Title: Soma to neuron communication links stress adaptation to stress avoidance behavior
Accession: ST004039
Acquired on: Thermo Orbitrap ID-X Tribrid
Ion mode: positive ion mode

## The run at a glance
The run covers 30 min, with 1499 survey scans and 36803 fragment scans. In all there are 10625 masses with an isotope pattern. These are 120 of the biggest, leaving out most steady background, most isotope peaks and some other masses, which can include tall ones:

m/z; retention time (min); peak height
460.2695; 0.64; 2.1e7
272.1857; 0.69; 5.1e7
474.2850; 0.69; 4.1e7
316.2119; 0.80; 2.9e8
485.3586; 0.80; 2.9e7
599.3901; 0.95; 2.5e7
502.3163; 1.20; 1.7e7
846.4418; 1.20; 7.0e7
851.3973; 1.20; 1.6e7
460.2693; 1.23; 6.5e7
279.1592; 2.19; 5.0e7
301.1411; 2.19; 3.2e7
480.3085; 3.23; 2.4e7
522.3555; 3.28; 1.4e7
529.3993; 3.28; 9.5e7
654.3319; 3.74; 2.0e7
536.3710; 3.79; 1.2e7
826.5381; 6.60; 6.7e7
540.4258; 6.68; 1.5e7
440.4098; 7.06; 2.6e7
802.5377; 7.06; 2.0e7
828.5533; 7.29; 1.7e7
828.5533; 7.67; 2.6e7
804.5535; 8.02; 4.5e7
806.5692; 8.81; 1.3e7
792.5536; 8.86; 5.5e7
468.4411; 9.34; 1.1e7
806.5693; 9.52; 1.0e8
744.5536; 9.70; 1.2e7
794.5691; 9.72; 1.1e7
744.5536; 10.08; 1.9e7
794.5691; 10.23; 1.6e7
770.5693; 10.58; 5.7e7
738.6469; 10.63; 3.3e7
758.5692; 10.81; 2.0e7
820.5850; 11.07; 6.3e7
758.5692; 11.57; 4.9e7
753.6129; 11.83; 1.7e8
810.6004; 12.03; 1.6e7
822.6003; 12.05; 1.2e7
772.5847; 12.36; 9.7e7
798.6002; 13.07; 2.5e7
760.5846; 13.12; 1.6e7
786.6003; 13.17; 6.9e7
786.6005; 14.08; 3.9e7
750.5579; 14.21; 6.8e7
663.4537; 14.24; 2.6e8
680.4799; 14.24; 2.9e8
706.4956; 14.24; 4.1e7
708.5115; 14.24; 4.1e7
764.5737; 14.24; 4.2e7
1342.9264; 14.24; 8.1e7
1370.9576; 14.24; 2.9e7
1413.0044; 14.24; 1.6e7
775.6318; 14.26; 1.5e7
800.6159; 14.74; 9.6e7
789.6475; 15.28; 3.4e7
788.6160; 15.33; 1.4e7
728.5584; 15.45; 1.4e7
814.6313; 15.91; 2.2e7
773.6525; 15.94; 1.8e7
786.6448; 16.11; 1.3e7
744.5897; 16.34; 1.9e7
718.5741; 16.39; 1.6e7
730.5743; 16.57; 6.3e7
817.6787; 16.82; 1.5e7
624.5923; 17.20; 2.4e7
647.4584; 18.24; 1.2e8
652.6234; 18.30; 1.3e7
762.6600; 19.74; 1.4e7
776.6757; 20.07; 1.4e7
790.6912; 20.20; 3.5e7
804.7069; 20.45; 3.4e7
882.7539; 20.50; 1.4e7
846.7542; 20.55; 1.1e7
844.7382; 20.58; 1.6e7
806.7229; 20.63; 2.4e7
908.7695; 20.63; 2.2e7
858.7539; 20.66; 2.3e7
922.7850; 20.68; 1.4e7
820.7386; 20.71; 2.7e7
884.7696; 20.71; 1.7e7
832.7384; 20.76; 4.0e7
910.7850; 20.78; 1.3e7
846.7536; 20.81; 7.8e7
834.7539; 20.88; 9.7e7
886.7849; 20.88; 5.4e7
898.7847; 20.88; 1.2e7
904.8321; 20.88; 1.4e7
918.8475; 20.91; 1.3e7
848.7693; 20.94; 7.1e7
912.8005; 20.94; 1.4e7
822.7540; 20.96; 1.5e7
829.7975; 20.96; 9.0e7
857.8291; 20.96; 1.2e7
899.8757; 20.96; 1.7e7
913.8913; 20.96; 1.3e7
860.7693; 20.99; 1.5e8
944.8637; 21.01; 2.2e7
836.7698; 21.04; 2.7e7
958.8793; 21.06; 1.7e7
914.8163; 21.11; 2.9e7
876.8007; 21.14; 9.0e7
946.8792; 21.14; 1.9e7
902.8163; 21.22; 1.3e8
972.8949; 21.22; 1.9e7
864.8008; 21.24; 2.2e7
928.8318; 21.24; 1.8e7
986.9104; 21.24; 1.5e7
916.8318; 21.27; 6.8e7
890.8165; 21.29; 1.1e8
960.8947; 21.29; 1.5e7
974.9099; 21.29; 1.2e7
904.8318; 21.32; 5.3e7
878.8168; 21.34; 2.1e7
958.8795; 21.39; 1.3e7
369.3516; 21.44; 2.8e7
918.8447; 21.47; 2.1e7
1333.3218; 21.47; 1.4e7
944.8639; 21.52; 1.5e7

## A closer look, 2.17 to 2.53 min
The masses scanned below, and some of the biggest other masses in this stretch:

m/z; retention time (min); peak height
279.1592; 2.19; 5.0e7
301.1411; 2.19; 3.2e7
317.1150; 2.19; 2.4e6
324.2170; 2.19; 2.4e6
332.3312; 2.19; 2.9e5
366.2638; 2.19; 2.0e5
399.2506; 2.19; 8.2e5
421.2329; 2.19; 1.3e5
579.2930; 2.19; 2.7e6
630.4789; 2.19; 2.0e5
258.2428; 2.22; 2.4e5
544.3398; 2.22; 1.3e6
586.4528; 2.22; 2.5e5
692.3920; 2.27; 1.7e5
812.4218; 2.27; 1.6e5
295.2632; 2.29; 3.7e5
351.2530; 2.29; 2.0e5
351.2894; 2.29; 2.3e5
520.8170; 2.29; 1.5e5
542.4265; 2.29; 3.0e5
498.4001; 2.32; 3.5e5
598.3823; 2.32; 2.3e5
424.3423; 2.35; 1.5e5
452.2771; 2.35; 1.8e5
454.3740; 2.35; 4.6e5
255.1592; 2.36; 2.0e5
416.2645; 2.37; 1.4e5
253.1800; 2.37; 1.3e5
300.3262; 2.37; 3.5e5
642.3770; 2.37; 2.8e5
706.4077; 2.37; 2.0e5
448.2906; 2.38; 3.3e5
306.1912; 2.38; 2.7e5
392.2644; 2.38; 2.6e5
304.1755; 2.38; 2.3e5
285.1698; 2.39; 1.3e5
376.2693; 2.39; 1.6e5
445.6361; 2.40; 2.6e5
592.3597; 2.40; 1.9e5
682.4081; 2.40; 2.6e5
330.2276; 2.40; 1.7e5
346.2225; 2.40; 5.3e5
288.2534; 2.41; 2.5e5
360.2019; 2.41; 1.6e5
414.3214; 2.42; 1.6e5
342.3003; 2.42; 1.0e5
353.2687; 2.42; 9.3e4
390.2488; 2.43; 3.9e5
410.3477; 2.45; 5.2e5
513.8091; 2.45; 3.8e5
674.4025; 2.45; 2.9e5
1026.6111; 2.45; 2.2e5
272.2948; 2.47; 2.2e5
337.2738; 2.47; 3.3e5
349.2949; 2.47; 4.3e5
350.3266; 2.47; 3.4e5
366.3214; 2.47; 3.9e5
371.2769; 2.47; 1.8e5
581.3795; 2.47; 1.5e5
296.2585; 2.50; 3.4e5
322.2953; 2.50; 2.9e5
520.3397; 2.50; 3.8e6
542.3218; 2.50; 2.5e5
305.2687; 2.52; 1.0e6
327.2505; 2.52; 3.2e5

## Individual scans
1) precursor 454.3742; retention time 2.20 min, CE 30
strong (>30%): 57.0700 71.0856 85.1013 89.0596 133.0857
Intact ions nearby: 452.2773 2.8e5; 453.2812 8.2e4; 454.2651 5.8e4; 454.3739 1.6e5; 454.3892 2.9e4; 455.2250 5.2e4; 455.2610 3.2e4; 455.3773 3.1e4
[M+NH4]+ of C23H48O7; a weak lead is CCCCCCCCCCCOCCOCCOCCOCCOCCOCCO or something close to it. Class: Organooxygen compounds.
Peaks:
- 133.0857 = C6H13O3+
- 89.0596 = C4H9O2+
- 85.1013 = C6H13+
- 71.0856 = C5H11+
- 57.0700 = C4H9+

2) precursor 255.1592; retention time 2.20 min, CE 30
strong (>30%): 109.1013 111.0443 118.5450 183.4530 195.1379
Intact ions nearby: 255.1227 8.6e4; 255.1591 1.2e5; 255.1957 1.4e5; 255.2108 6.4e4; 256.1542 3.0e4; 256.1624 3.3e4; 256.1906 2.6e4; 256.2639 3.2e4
Composition C14H23O4+; not identified further. The spectrum may be mixed.
Peaks:
- 195.1379 = C12H19O2+ loss of C2H4O2
- 111.0443 = C6H7O2+ loss of C8H16O2
- 109.1013 = C8H13+ loss of C6H10O4

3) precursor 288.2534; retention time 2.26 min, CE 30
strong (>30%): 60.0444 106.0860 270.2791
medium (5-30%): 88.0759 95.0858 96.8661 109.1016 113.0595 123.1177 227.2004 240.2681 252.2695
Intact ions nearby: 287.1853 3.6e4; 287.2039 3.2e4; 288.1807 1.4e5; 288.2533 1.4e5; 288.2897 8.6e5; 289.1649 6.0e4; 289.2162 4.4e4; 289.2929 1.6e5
Composition C16H34NO3+; not identified further. Class: Fatty Acyls. The spectrum may be mixed.
Peaks:
- 227.2004 = C14H27O2+ loss of C2H7NO
- 113.0595 = C6H9O2+
- 109.1016 = C8H13+
- 106.0860 = C4H12NO2+ loss of C12H22O
- 95.0858 = C7H11+
- 88.0759 = C4H10NO+
- 60.0444 = C2H6NO+

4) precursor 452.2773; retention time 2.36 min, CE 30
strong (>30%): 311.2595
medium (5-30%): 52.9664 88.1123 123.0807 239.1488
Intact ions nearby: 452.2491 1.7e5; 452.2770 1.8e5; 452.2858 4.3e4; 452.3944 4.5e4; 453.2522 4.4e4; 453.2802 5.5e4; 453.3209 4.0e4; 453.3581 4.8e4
Tentative composition C21H43NO7P+. The spectrum may be mixed.

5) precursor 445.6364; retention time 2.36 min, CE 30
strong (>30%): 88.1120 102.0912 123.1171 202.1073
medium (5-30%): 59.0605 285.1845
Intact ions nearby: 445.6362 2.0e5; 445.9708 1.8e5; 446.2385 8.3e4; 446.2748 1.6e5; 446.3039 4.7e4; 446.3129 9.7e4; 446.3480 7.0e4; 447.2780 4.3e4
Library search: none. No confident formula. By mass alone: 123.1171 C9H15+, 102.0912 C5H12NO+, 88.1120 C5H14N+, 59.0605 C2H7N2+. The spectrum may be mixed.

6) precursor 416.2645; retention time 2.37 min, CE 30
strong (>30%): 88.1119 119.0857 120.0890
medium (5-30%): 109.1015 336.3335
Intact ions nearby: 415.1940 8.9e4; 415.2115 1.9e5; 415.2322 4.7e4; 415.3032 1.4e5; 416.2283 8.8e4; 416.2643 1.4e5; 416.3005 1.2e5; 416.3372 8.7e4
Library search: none. No confident formula. By mass alone: 119.0857 C9H11+, 88.1119 C5H14N+. The spectrum may be mixed.

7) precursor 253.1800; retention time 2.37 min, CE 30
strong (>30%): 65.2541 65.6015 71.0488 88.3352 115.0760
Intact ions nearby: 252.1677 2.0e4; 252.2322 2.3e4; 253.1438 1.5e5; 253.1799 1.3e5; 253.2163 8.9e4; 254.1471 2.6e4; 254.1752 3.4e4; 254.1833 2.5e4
Tentative composition C15H25O3+. A better scan would help confirm this. Much of the strong signal is not assigned to this ion. The spectrum may be mixed.

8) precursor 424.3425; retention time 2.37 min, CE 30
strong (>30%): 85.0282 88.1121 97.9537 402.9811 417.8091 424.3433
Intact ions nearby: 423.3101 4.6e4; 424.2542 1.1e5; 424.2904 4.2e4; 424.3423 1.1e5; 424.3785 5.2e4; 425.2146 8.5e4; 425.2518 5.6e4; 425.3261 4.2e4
Composition C25H46NO4+; not identified further. Class: Fatty Acyls. A better scan would help confirm this. The spectrum may be mixed.
Peaks:
- 424.3433 = C25H46NO4+ (precursor)
- 88.1121 = C5H14N+
- 85.0282 = C4H5O2+

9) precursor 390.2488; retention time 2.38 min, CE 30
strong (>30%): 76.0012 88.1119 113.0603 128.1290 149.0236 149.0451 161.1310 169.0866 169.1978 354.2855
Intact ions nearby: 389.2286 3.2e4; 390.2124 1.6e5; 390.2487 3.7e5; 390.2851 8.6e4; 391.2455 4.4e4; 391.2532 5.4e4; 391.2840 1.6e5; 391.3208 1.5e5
Tentative composition C19H36NO7+. A better scan would help confirm this.
Peaks:
- 169.0866 = C9H13O3+
- 149.0451 = C5H9O5+
- 149.0236 = C8H5O3+
- 113.0603 = C6H9O2+
- 88.1119 = C5H14N+

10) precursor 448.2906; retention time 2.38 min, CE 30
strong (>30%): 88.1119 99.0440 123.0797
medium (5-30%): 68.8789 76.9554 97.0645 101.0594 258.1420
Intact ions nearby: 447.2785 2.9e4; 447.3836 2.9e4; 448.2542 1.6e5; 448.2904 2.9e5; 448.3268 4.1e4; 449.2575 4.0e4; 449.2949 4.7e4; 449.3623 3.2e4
Tentative composition C22H42NO8+.
Peaks:
- 123.0797 = C8H11O+
- 101.0594 = C5H9O2+
- 99.0440 = C5H7O2+
- 97.0645 = C6H9O+
- 88.1119 = C5H14N+

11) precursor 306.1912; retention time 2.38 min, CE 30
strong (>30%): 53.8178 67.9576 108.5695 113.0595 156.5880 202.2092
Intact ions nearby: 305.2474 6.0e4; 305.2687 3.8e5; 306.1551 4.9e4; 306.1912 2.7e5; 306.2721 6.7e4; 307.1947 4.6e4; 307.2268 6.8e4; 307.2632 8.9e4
Composition C14H28NO6+; not identified further. A better scan would help confirm this. Much of the strong signal is not assigned to this ion.

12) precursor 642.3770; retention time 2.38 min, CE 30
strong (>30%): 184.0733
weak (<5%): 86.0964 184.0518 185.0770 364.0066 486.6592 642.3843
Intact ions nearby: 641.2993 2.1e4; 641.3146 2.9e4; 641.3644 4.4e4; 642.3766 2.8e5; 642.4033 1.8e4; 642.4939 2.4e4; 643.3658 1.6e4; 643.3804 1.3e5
Tentative composition C33H57NO9P+.
Peaks:
- 184.0733 = C5H15NO4P+

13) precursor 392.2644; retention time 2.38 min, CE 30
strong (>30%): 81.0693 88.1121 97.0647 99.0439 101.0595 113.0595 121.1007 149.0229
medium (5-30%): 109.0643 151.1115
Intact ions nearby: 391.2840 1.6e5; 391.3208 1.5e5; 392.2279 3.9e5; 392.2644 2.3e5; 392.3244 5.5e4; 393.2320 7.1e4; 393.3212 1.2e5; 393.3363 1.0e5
Tentative composition C19H38NO7+. The spectrum may be mixed.
Peaks:
- 151.1115 = C10H15O+
- 149.0229 = C8H5O3+
- 121.1007 = C9H13+
- 113.0595 = C6H9O2+
- 109.0643 = C7H9O+
- 101.0595 = C5H9O2+
- 99.0439 = C5H7O2+
- 97.0647 = C6H9O+
- 88.1121 = C5H14N+
- 81.0693 = C6H9+

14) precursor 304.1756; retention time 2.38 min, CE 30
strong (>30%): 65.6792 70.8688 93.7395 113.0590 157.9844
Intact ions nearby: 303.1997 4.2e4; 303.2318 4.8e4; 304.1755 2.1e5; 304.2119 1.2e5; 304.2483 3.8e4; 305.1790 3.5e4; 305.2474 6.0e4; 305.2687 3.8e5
Tentative composition C14H26NO6+. A better scan would help confirm this. Much of the strong signal is not assigned to this ion.

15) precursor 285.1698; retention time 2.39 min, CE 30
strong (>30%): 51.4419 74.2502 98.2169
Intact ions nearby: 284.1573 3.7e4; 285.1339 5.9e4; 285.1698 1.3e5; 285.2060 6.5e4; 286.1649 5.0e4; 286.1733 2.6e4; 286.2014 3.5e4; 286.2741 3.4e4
Tentative composition C15H25O5+. A better scan would help confirm this. Much of the strong signal is not assigned to this ion. The spectrum may be mixed.

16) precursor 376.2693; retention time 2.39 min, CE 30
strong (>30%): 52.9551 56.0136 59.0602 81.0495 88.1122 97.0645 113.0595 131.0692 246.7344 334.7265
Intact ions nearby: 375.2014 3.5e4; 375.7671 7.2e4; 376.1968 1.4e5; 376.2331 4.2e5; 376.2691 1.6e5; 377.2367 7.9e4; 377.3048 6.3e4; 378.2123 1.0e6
Tentative composition C19H38NO6+. The spectrum may be mixed.
Peaks:
- 131.0692 = C6H11O3+
- 113.0595 = C6H9O2+
- 97.0645 = C6H9O+
- 88.1122 = C5H14N+
- 56.0136 = C2H2NO+
Possible structures for C19H34O6 [M+NH4]+ (probability):
- ascr#21, CC(CCCCCCCCC=CC(=O)O)OC1OC(C)C(O)CC1O: 0.08
- C=CCCCCOC(=O)CCCCC(C)OC1OC(C)C(O)CC1O: 0.04
- oscr#21, CC1OC(OCCCCCCCCCCC=CC(=O)O)C(O)CC1O: 0.03
- other: 0.85

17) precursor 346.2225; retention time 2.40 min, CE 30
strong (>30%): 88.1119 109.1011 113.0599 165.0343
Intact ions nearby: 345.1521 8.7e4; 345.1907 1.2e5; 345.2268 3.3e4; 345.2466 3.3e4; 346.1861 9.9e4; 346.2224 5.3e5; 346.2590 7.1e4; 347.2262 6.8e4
Composition C17H32NO6+; not identified further. A better scan would help confirm this.
Peaks:
- 113.0599 = C6H9O2+
- 109.1011 = C8H13+
- 88.1119 = C5H14N+

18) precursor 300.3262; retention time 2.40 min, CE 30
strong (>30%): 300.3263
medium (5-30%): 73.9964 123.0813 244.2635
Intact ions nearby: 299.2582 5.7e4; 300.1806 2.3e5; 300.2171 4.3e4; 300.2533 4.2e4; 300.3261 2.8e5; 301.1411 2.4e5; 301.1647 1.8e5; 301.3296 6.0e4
Composition C19H42NO+; not identified further.
Peaks:
- 300.3263 = C19H42NO+ (precursor)
- 244.2635 = C15H34NO+ loss of C4H8

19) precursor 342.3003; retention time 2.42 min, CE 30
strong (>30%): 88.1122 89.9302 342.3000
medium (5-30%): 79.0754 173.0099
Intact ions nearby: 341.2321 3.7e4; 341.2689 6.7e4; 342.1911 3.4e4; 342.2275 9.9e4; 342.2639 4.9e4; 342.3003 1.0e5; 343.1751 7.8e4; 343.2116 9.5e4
Composition C20H40NO3+; not identified further. A better scan would help confirm this. The spectrum may be mixed.
Peaks:
- 342.3000 = C20H40NO3+ (precursor)
- 88.1122 = C5H14N+

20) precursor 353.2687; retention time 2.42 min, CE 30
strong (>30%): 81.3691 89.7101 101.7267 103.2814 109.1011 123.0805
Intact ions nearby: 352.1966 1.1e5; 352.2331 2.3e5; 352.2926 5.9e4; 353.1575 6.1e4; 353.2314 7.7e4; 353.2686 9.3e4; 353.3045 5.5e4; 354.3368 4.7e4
Composition C21H37O4+; not identified further. A better scan would help confirm this. The spectrum may be mixed.
Peaks:
- 123.0805 = C8H11O+
- 109.1011 = C8H13+

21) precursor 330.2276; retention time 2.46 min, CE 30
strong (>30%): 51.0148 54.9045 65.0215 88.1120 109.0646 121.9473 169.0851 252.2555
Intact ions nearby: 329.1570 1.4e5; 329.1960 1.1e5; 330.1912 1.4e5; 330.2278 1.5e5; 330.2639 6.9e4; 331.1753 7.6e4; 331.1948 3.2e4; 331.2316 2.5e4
Tentative composition C17H32NO5+. Much of the strong signal is not assigned to this ion. The spectrum may be mixed.

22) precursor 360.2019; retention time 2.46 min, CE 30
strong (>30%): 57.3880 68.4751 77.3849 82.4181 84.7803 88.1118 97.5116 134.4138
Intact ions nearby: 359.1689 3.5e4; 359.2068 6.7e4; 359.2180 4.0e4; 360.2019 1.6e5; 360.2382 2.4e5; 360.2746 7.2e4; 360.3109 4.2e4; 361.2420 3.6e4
Tentative composition C17H30NO7+. A better scan would help confirm this. Much of the strong signal is not assigned to this ion. The spectrum may be mixed.

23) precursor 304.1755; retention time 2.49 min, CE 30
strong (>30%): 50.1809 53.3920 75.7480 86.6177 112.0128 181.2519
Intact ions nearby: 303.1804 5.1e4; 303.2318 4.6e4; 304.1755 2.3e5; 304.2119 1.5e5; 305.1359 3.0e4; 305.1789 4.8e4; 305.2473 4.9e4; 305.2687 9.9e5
Tentative composition C14H26NO6+. A better scan would help confirm this. Much of the strong signal is not assigned to this ion.

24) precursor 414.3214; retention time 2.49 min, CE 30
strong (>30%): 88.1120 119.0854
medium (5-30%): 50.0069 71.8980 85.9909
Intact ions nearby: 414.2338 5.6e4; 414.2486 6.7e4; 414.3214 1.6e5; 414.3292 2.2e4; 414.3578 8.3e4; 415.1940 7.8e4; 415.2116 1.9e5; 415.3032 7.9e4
Tentative composition C23H44NO5+. A better scan would help confirm this. The spectrum may be mixed.
Peaks:
- 119.0854 = C9H11+
- 88.1120 = C5H14N+

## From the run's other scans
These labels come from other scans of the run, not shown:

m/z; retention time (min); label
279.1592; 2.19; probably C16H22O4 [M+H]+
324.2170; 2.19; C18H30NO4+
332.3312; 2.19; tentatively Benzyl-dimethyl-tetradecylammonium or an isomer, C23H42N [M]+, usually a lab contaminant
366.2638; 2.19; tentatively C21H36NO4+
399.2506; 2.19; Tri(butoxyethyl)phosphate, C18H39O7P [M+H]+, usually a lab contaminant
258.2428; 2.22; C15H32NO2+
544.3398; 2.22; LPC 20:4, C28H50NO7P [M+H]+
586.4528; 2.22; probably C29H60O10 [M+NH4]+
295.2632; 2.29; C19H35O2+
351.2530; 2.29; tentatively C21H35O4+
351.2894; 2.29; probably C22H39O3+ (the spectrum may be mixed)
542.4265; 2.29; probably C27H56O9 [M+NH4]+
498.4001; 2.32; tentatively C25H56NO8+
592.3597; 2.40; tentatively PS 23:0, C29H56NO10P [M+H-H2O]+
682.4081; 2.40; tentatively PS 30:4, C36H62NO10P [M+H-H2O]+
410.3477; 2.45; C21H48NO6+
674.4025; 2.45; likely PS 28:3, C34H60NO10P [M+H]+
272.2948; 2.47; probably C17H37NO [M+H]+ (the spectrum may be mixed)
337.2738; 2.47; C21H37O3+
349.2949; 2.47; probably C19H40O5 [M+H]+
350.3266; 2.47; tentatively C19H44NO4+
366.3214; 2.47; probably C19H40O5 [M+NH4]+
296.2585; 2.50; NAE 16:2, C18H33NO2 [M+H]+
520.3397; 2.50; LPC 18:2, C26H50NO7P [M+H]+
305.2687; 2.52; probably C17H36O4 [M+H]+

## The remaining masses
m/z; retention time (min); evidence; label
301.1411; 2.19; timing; probably [M+Na]+ of the molecule that gives 279.1592 (C16H22O4)
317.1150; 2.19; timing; probably [M+K]+ of the molecule that gives 279.1592 (C16H22O4)
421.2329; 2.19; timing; probably [M+Na]+ of the molecule that gives 399.2506 (Tri(butoxyethyl)phosphate), usually a lab contaminant
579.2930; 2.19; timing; probably [2M+Na]+ of the molecule that gives 279.1592 (C16H22O4)
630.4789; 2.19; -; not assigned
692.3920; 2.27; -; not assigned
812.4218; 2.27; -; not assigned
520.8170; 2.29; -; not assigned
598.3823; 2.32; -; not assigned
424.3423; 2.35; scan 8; probably C25H46NO4+ (the spectrum may be mixed)
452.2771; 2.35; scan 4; tentatively C21H43NO7P+ (the spectrum may be mixed)
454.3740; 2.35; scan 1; tentatively CCCCCCCCCCCOCCOCCOCCOCCOCCOCCO or an isomer, C23H48O7 [M+NH4]+, usually a lab contaminant
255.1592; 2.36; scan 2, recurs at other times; C14H23O4+ (the spectrum may be mixed) (perhaps background, or a peak's tail)
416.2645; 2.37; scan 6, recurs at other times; not assigned (perhaps background, or a peak's tail)
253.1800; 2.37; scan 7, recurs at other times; tentatively C15H25O3+ (the spectrum may be mixed) (perhaps background, or a peak's tail)
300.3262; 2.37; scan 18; C19H42NO+
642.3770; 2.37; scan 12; tentatively C33H57NO9P+
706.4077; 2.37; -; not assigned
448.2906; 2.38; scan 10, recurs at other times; tentatively C22H42NO8+ (perhaps background, or a peak's tail)
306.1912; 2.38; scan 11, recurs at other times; probably C14H28NO6+ (the spectrum may be mixed) (perhaps background, or a peak's tail)
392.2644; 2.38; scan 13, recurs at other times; tentatively C19H38NO7+ (the spectrum may be mixed) (perhaps background, or a peak's tail)
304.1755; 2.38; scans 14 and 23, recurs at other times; tentatively C14H26NO6+ (the spectrum may be mixed) (perhaps background, or a peak's tail)
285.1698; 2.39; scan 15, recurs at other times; tentatively C15H25O5+ (the spectrum may be mixed) (perhaps background, or a peak's tail)
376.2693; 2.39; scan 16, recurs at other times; tentatively C19H38NO6+ (the spectrum may be mixed) (perhaps background, or a peak's tail)
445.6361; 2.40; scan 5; not assigned
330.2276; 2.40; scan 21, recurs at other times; tentatively C17H32NO5+ (the spectrum may be mixed) (perhaps background, or a peak's tail)
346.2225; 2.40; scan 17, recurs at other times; probably C17H32NO6+ (perhaps background, or a peak's tail)
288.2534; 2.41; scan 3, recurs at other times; C16H34NO3+ (the spectrum may be mixed) (perhaps background, or a peak's tail)
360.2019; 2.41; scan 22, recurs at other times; tentatively C17H30NO7+ (the spectrum may be mixed) (perhaps background, or a peak's tail)
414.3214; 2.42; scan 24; tentatively C23H44NO5+ (the spectrum may be mixed)
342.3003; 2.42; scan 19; probably C20H40NO3+ (the spectrum may be mixed)
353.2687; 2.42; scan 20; probably C21H37O4+ (the spectrum may be mixed)
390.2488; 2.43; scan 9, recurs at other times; tentatively C19H36NO7+ (perhaps background, or a peak's tail)
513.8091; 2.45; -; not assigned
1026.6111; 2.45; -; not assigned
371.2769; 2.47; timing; probably [M+Na]+ of the molecule that gives 349.2949 (C19H40O5)
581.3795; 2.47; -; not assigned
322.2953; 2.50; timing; probably [M+NH4]+ of the molecule that gives 305.2687 (C17H36O4)
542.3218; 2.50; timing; probably [M+Na]+ of the molecule that gives 520.3397 (LPC 18:2)
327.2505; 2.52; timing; probably [M+Na]+ of the molecule that gives 305.2687 (C17H36O4)

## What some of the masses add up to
- At 2.19 min, 2 masses probably come from one molecule, Tri(butoxyethyl)phosphate (C18H39O7P), usually a lab contaminant: 399.2506 [M+H]+ and 421.2329 [M+Na]+.
- At 2.19 min, 4 masses probably come from one molecule, C16H22O4: 279.1592 [M+H]+, 301.1411 [M+Na]+, 317.1150 [M+K]+ and 579.2930 [2M+Na]+.
- At 2.47 min, 2 masses probably come from one molecule, C19H40O5: 349.2949 [M+H]+ and 371.2769 [M+Na]+.
- At 2.50 min, 2 masses probably come from one molecule, LPC 18:2 (C26H50NO7P): 520.3397 [M+H]+ and 542.3218 [M+Na]+.
- At 2.52 min, 3 masses probably come from one molecule, C17H36O4: 305.2687 [M+H]+, 327.2505 [M+Na]+ and 322.2953 [M+NH4]+.